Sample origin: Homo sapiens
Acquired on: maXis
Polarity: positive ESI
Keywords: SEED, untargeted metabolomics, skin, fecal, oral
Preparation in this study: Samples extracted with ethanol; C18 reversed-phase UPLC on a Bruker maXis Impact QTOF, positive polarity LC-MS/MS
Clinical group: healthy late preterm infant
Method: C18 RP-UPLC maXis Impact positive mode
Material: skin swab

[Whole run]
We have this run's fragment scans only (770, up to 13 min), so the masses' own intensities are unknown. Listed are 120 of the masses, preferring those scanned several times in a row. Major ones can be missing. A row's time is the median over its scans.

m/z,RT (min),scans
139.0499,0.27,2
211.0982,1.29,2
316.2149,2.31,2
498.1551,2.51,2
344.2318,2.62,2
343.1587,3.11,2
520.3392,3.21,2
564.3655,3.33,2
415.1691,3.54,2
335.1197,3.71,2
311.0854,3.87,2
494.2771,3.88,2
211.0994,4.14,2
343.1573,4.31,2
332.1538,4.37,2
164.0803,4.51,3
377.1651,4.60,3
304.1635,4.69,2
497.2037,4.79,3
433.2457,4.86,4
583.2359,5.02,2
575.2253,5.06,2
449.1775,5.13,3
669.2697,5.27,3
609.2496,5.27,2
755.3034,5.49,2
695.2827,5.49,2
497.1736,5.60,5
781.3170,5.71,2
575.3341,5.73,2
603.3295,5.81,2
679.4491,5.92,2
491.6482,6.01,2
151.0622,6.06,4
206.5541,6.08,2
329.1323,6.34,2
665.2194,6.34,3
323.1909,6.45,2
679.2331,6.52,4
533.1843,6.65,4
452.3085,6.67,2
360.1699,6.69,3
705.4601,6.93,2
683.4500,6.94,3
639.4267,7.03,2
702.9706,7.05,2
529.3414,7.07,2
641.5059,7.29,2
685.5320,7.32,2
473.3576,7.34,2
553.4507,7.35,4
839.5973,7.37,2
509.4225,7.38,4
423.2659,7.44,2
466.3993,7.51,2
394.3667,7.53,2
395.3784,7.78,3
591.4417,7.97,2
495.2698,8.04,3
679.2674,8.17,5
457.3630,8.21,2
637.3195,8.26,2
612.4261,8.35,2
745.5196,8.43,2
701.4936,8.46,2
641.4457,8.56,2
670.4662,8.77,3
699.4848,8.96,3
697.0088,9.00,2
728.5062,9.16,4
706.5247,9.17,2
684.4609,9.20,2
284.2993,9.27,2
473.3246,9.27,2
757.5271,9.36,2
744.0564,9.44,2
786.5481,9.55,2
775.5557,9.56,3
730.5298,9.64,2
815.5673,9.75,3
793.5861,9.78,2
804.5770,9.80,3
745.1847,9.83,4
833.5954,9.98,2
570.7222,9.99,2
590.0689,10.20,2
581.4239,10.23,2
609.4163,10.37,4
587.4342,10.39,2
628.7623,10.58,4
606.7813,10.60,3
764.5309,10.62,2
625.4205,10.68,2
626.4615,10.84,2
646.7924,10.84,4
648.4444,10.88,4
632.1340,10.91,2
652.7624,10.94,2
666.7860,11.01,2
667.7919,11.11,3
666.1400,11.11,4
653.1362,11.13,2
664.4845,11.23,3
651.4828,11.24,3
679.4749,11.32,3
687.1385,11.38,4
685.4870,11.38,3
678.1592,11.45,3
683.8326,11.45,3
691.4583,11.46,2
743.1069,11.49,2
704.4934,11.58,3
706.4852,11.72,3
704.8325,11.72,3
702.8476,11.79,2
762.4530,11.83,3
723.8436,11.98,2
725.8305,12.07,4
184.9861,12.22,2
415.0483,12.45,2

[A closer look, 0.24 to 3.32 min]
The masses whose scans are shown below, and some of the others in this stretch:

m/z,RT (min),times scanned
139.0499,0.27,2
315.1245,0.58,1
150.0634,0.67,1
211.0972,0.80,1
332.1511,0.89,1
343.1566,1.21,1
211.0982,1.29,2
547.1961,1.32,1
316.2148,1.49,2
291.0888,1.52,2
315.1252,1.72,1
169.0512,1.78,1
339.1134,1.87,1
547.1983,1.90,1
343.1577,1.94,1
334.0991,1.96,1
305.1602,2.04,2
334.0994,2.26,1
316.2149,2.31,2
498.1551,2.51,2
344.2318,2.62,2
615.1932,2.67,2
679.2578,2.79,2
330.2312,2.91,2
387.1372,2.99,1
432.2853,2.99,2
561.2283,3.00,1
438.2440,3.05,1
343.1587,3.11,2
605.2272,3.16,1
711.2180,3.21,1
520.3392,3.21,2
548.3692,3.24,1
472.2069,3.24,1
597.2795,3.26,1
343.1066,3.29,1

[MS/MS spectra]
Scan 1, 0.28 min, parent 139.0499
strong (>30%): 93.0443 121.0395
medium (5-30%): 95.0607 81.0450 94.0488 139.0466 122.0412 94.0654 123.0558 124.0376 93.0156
Tentative: Urocanic acid (C6H6N2O2, [M+H]+), O=C(O)C=Cc1c[nH]cn1, or a close isomer.
Assigned peaks: 121.0395 = C6H5N2O+ loss of H2O; 95.0607 = C5H7N2+ loss of CO2; 93.0443 = C5H5N2+ loss of CH2O2

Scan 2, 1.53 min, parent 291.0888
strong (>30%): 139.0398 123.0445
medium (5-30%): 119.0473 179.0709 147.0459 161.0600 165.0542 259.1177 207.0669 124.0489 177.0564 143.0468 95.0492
epicatechin, C15H14O6, [M+H]+, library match (level 2). SMILES Oc1cc(O)c2c(c1)OC(c1ccc(O)c(O)c1)C(O)C2 The spectrum does not separate it from 3`,4,4`,5,7-Pentahydroxyflavan (Oc1cc(O)c2c(c1)OC(c1ccc(O)c(O)c1)CC2O).
Assigned peaks: 207.0669 = C11H11O4+ loss of C4H4O2; 179.0709 = C10H11O3+; 177.0564 = C10H9O3+; 165.0542 = C9H9O3+; 161.0600 = C10H9O2+; 147.0459 = C9H7O2+; 139.0398 = C7H7O3+; 123.0445 = C7H7O2+; 95.0492 = C6H7O+

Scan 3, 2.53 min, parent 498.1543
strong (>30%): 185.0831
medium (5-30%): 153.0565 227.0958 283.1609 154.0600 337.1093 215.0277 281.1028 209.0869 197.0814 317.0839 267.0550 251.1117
The ion is C19H29N3NaO9S+. This ion alone may not settle the call. Confidence 0.93.
Assigned peaks: 227.0958 = C8H19O5S+; 197.0814 = C10H13O4+

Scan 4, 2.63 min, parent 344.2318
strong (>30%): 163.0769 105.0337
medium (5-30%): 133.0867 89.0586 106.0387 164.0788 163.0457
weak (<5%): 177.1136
C14H30O8, seen as [M+NH4]+; assigned to heptaethylene glycol, OCCOCCOCCOCCOCCOCCOCCO. Confidence 0.95.
Assigned peaks: 177.1136 = C8H17O4+; 163.0769 = C10H11O2+; 133.0867 = C6H13O3+; 105.0337 = C7H5O+; 89.0586 = C4H9O2+
Chance of each structure for C14H30O8 [M+NH4]+: heptaethylene glycol, OCCOCCOCCOCCOCCOCCOCCO: 95%; not listed: 5%

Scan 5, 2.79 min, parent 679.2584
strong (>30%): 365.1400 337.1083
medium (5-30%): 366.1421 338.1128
Ranked ion formulas (unconfirmed): C33H43O15+ 0.37.

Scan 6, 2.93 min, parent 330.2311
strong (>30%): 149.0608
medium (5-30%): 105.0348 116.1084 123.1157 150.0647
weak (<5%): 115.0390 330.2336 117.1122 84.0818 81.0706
Ranked ion formulas (unconfirmed): C17H32NO5+ 0.15.

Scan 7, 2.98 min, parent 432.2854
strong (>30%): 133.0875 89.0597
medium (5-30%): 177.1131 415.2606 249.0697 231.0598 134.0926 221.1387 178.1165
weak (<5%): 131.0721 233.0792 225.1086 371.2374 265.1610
Likely Nonaethylene glycol, OCCOCCOCCOCCOCCOCCOCCOCCOCCO (C18H38O10, [M+NH4]+). Confidence 0.85.
Assigned peaks: 221.1387 = C10H21O5+; 177.1131 = C8H17O4+; 133.0875 = C6H13O3+; 89.0597 = C4H9O2+
Chance of each structure for C18H38O10 [M+NH4]+: Nonaethylene glycol, OCCOCCOCCOCCOCCOCCOCCOCCOCCO: 85%; not listed: 15%

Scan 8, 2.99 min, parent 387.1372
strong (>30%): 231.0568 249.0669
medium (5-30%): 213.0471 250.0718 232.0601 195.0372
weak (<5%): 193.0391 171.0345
Likely metal adduct ion. Confidence 0.60.

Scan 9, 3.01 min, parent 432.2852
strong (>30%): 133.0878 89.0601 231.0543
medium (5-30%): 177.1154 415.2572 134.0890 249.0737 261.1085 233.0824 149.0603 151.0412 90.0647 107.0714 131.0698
The ion is C18H42NO10+. Confidence 1.00. Class: Organooxygen compounds.
Assigned peaks: 415.2572 = C18H39O10+ loss of NH3; 149.0603 = C9H9O2+; 133.0878 = C6H13O3+; 131.0698 = C6H11O3+; 107.0714 = C4H11O3+; 89.0601 = C4H9O2+

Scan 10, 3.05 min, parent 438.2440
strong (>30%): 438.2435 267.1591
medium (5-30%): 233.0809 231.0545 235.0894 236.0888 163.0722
Ranked ion formulas (unconfirmed): C22H36N3O4S+ 0.08.

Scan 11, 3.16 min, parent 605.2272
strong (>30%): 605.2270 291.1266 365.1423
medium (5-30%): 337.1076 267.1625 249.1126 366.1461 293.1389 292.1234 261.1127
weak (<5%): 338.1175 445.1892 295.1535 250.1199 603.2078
Tentative composition C28H38NaO13+. Confidence 0.51.
Assigned peaks: 605.2270 = C28H38NaO13+ precursor; 291.1266 = C16H19O5+; 267.1625 = C15H23O4+
Chance of each structure for C28H38O13 [M+Na]+: Lyoniresinol 9'-glucoside, COc1cc(C2c3c(cc(OC)c(O)c3OC)CC(CO)C2COC2OC(CO)C(O)C(O)C2O)cc(OC)c1O: 21%; not listed: 79%

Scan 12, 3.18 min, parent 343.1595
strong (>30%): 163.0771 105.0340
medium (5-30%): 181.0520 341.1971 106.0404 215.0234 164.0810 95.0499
Tentatively Di(propylene glycol) dibenzoate, CC(COCC(C)OC(=O)c1ccccc1)OC(=O)c1ccccc1 (C20H22O5, [M+H]+). Confidence 0.60.
Assigned peaks: 181.0520 = C9H9O4+; 163.0771 = C10H11O2+; 105.0340 = C7H5O+; 95.0499 = C6H7O+
Chance of each structure for C20H22O5 [M+H]+: Di(propylene glycol) dibenzoate, CC(COCC(C)OC(=O)c1ccccc1)OC(=O)c1ccccc1: 60%; 2-(2-benzoyloxypropoxy)propyl benzoate, CC(COC(=O)c1ccccc1)OCC(C)OC(=O)c1ccccc1: 11%; 3-(3-benzoyloxypropoxy)propyl benzoate, O=C(OCCCOCCCOC(=O)c1ccccc1)c1ccccc1: 10%; 2-(1-benzoyloxypropan-2-yloxy)propyl benzoate, CC(COC(=O)c1ccccc1)OC(C)COC(=O)c1ccccc1: 9%; not listed: 10%

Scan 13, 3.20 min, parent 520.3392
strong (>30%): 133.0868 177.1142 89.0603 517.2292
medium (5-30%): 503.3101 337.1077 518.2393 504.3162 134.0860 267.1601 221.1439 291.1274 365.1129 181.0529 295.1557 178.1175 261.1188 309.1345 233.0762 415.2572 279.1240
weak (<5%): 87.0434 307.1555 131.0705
Likely undecaethylene glycol, OCCOCCOCCOCCOCCOCCOCCOCCOCCOCCOCCO (C22H46O12, [M+NH4]+). Confidence 0.81.
Assigned peaks: 503.3101 = C22H47O12+ loss of NH3; 279.1240 = C15H19O5+; 267.1601 = C15H23O4+; 177.1142 = C8H17O4+; 133.0868 = C6H13O3+; 131.0705 = C6H11O3+; 89.0603 = C4H9O2+; 87.0434 = C4H7O2+
Chance of each structure for C22H46O12 [M+NH4]+: undecaethylene glycol, OCCOCCOCCOCCOCCOCCOCCOCCOCCOCCOCCO: 81%; not listed: 19%

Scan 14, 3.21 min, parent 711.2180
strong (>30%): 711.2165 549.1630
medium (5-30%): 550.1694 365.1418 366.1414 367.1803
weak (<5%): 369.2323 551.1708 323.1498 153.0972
Tentative composition C30H40NaO18+. Confidence 0.58.
Assigned peaks: 711.2165 = C30H40NaO18+ precursor; 369.2323 = C20H33O6+

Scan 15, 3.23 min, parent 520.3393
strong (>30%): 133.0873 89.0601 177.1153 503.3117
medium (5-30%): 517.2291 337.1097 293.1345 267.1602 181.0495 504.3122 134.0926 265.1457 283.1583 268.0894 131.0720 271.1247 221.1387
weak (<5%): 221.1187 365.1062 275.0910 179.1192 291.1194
The ion is C22H50NO12+. Confidence 0.97.
Assigned peaks: 503.3117 = C22H47O12+ loss of NH3; 267.1602 = C15H23O4+; 265.1457 = C15H21O4+; 221.1387 = C10H21O5+; 221.1187 = C13H17O3+; 181.0495 = C9H9O4+; 133.0873 = C6H13O3+; 131.0720 = C6H11O3+; 89.0601 = C4H9O2+

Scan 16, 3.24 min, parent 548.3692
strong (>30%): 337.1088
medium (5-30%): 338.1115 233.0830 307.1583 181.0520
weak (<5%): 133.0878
Tentative composition C24H54NO12+. A better scan would help confirm this. Some main peaks are unassigned, so the spectrum may be mixed.

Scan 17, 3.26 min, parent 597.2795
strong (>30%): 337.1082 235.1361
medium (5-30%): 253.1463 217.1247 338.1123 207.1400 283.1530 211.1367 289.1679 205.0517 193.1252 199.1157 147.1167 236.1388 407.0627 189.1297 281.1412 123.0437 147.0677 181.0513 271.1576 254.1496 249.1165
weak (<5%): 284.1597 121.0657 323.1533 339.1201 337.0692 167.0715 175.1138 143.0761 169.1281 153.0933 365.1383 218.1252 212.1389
C26H45O15+; most likely C26H44O15 as [M+H]+. No structure assigned. A better scan would help confirm this. Confidence 0.84.
Assigned peaks: 289.1679 = C14H25O6+; 283.1530 = C15H23O5+; 281.1412 = C15H21O5+; 271.1576 = C14H23O5+; 253.1463 = C14H21O4+; 235.1361 = C14H19O3+; 217.1247 = C14H17O2+; 207.1400 = C13H19O2+; 205.0517 = C11H9O4+; 189.1297 = C13H17O+; 181.0513 = C9H9O4+; 147.1167 = C11H15+; 123.0437 = C7H7O2+; 121.0657 = C8H9O+

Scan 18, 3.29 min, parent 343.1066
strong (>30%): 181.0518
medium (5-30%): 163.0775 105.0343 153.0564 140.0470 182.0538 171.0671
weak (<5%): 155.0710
[M+H-H2O]+ of C15H20O10; a weak lead is COc1cc(C(=O)OCC2OC(O)C(O)C(O)C2O)cc(OC)c1O or something close to it. Confidence 0.51.
Assigned peaks: 181.0518 = C9H9O4+; 171.0671 = C8H11O4+; 163.0775 = C10H11O2+; 155.0710 = C8H11O3+; 153.0564 = C8H9O3+; 105.0343 = C7H5O+
Chance of each structure for C15H20O10 [M+H-H2O]+: COc1cc(C(=O)OCC2OC(O)C(O)C(O)C2O)cc(OC)c1O: 30%; Benzoic acid + 1O, 2MeO, O-Hex, COc1cc(C(=O)OC2OC(CO)C(O)C(O)C2O)cc(OC)c1O: 8%; COc1cc(C(=O)OC2C(O)OC(CO)C(O)C2O)cc(OC)c1O: 5%; COc1cc(C(=O)OC2C(O)C(O)OC(CO)C2O)cc(OC)c1O (in silico): 4%; not listed: 53%

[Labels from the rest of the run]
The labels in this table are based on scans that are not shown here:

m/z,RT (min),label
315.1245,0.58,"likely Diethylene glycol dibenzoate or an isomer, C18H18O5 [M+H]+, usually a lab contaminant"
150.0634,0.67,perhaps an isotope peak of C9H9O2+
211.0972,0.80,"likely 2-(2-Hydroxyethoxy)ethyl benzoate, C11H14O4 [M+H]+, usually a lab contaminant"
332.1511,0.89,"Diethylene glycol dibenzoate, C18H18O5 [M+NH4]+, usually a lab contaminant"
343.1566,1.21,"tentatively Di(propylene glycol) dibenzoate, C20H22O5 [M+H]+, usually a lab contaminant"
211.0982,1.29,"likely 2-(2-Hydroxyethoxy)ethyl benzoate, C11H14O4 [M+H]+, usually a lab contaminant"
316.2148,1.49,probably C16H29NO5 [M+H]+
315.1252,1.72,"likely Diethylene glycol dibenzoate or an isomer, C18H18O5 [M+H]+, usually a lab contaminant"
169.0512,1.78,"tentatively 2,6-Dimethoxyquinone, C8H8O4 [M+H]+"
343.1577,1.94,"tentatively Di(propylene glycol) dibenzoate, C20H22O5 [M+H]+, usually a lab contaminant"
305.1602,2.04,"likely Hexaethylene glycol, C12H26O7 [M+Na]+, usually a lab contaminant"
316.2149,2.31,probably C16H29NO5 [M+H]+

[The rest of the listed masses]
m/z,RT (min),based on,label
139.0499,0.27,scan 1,"tentatively Urocanic acid or an isomer, C6H6N2O2 [M+H]+"
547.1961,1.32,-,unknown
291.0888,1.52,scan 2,"putatively epicatechin or an isomer, C15H14O6 [M+H]+"
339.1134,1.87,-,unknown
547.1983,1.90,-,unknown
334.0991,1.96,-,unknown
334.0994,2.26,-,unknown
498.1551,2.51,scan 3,probably C19H29N3NaO9S+
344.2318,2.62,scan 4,"heptaethylene glycol, C14H30O8 [M+NH4]+, usually a lab contaminant"
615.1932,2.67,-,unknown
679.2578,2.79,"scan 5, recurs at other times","unknown (perhaps background, or a peak's tail)"
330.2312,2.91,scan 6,unknown
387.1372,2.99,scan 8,probably a metal adduct ion
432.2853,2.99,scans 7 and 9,"likely Nonaethylene glycol, C18H38O10 [M+NH4]+, usually a lab contaminant"
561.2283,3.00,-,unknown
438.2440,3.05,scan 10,unknown
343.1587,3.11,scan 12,"tentatively Di(propylene glycol) dibenzoate, C20H22O5 [M+H]+, usually a lab contaminant"
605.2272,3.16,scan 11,tentatively C28H38NaO13+
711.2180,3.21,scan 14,tentatively C30H40NaO18+
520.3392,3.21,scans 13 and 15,"likely undecaethylene glycol, C22H46O12 [M+NH4]+, usually a lab contaminant"
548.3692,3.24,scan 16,tentatively C24H54NO12+ (the spectrum may be mixed)
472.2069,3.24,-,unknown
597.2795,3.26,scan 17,probably C26H44O15 [M+H]+
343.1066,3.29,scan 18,"tentatively COc1cc(C(=O)OCC2OC(O)C(O)C(O)C2O)cc(OC)c1O or an isomer, C15H20O10 [M+H-H2O]+"